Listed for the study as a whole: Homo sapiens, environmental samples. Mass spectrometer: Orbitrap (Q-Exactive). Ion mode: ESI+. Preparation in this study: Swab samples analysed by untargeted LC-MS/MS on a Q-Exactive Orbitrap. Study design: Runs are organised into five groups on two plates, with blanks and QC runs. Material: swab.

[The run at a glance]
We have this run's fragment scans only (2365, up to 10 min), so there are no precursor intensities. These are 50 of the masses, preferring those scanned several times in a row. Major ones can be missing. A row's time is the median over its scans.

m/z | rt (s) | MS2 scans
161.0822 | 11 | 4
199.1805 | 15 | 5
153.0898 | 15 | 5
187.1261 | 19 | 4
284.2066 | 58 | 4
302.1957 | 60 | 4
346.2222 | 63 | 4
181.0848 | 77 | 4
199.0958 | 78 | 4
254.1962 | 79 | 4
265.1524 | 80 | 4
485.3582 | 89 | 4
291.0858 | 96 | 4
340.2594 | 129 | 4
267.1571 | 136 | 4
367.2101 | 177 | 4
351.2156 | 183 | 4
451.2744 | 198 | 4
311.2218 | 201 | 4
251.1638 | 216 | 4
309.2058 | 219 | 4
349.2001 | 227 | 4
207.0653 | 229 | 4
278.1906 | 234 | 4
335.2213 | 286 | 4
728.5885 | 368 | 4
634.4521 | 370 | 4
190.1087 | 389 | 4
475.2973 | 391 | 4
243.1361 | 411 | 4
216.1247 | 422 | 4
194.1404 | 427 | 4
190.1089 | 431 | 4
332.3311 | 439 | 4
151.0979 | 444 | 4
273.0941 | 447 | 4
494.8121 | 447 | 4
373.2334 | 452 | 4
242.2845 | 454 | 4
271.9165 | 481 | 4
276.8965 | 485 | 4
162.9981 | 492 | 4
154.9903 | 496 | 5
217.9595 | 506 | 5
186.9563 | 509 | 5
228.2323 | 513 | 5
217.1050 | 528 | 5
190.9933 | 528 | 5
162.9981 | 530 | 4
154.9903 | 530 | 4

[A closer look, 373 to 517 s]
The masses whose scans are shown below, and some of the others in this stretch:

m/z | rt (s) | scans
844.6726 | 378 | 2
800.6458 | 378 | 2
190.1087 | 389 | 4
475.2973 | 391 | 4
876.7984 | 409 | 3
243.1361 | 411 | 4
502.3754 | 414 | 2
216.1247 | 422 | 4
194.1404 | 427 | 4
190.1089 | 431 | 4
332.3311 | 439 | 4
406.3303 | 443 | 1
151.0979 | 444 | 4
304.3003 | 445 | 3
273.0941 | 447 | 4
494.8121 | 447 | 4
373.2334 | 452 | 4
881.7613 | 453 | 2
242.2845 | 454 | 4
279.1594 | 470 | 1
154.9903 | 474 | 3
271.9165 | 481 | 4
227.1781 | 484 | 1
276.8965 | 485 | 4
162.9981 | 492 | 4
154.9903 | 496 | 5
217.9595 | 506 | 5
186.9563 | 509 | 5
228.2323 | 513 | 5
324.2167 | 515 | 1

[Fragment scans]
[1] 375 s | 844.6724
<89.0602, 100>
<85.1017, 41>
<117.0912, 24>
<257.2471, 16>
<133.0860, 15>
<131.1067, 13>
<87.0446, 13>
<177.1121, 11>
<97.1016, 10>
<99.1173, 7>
Likely formula C44H90O13 ([M+NH4]+, ion C44H94NO13+).
Ranked candidates for C44H90O13 [M+NH4]+: CCCCCCCCCCCCCCOCC(C)OCC(C)OCC(C)OCC(C)OCC(C)OCC(C)OCCOCCOCCOCCOCCOCCO: 11%; other: 89%
Annotated peaks: 257.2471 = C16H33O2+; 131.1067 = C7H15O2+; 117.0912 = C6H13O2+; 99.1173 = C7H15+; 97.1016 = C7H13+; 87.0446 = C4H7O2+; 85.1017 = C6H13+

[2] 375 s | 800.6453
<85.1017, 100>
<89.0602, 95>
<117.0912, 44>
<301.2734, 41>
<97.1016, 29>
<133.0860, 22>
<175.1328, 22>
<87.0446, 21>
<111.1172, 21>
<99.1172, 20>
Likely formula C42H86O12 ([M+NH4]+, ion C42H90NO12+).
Ranked candidates for C42H86O12 [M+NH4]+: CCCCCCCCCCCCCCOCC(C)OCC(C)OCC(C)OCC(C)OCC(C)OCC(C)OCCOCCOCCOCCOCCO: 25%; other: 75%
Annotated peaks: 301.2734 = C18H37O3+; 175.1328 = C9H19O3+; 117.0912 = C6H13O2+; 111.1172 = C8H15+; 99.1172 = C7H15+; 97.1016 = C7H13+; 87.0446 = C4H7O2+; 85.1017 = C6H13+

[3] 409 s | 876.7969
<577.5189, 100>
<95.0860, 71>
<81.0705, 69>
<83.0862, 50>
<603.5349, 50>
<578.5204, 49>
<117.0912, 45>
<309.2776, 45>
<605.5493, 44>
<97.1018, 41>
Lipid: TG 52:2 (C55H102O6, [M+NH4]+).
Annotated peaks: 605.5493 = C39H73O4+; 603.5349 = C39H71O4+; 577.5189 = C37H69O4+; 309.2776 = C20H37O2+; 117.0912 = C6H13O2+; 97.1018 = C7H13+; 95.0860 = C7H11+; 83.0862 = C6H11+; 81.0705 = C6H9+

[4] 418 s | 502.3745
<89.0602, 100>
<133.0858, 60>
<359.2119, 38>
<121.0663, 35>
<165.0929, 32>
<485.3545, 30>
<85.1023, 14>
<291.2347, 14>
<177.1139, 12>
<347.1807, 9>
Low-mass fragments fit 89.0602 C4H9O2+. Often a marker: 89.0602 (polyethylene glycol unit); isomers are possible.

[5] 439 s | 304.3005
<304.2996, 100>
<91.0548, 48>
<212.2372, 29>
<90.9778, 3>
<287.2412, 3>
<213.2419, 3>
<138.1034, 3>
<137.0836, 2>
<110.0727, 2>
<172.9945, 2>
Likely formula C21H38N ([M]+, ion C21H38N+). Class: Benzene and substituted derivatives. A better scan would help confirm this.
Annotated peaks: 304.2996 = C21H38N+ precursor; 212.2372 = C14H30N+; 91.0548 = C7H7+

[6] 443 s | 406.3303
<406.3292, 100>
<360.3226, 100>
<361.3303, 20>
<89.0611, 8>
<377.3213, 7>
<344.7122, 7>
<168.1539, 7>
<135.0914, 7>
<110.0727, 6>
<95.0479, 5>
Likely formula C23H45NO3 ([M+Na]+, ion C23H45NNaO3+). A better scan would help confirm this.
Ranked candidates for C23H45NO3 [M+Na]+: Serinolamide A, CCCCCCCCCCCCCC=CCCC(=O)N(C)C(CO)COC: 26%; 11-(dodecanoylamino)undecanoic acid, CCCCCCCCCCCC(=O)NCCCCCCCCCCC(=O)O: 3%; other: 71%
Annotated peaks: 406.3292 = C23H45NNaO3+ precursor; 360.3226 = C22H43NNaO+

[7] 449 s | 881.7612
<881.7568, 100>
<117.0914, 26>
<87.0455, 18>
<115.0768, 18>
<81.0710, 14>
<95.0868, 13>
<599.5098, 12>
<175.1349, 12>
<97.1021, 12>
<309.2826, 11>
Best ion formula, uncertain: C57H101O6+.

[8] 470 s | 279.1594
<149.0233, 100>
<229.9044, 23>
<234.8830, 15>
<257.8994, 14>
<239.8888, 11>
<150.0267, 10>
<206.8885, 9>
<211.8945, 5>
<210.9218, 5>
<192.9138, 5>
Composition C16H23O4+; not identified further.
Ranked candidates for C16H22O4 [M+H]+: Diisobutyl phthalate, CC(C)COC(=O)c1ccccc1C(=O)OCC(C)C: 7%; Dibutyl phthalate, CCCCOC(=O)c1ccccc1C(=O)OCCCC: 5%; Octyl hydrogen phthalate, CCCCCCCCOC(=O)c1ccccc1C(=O)O: 3%; other: 85%
Annotated peaks: 149.0233 = C8H5O3+

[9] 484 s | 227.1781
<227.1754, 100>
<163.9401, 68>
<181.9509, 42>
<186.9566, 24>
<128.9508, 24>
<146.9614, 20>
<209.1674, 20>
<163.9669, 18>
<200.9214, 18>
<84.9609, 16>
Mass differences fit H2O to 209.1674.

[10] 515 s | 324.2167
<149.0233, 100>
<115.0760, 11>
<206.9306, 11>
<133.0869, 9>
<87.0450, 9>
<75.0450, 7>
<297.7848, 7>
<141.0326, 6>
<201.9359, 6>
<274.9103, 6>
Composition C18H30NO4+; not identified further. Class: Benzene and substituted derivatives.
Annotated peaks: 149.0233 = C8H5O3+; 115.0760 = C6H11O2+; 87.0450 = C4H7O2+; 75.0450 = C3H7O2+

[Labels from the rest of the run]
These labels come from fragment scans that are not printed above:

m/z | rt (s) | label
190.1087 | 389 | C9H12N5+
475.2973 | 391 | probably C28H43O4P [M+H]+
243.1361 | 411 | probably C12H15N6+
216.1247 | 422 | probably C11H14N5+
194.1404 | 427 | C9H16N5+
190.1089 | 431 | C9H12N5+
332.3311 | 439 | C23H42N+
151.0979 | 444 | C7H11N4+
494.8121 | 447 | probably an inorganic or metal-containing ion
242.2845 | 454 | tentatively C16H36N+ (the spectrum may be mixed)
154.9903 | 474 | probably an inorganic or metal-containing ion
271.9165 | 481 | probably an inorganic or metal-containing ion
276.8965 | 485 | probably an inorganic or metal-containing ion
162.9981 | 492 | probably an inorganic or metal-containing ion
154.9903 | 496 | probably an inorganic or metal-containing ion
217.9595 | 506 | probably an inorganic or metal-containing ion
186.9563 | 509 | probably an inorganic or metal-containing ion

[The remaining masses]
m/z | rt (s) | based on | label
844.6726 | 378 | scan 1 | probably C44H90O13 [M+NH4]+
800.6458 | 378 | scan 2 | probably C42H86O12 [M+NH4]+
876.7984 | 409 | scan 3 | TG 52:2, C55H102O6 [M+NH4]+
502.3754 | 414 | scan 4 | no label
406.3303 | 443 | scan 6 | probably C23H45NO3 [M+Na]+
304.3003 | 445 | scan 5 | probably C21H38N [M]+
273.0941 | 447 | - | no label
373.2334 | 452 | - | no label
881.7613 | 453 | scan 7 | tentatively C57H101O6+
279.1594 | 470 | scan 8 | C16H23O4+
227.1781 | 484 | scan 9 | no label
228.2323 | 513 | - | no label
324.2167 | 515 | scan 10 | C18H30NO4+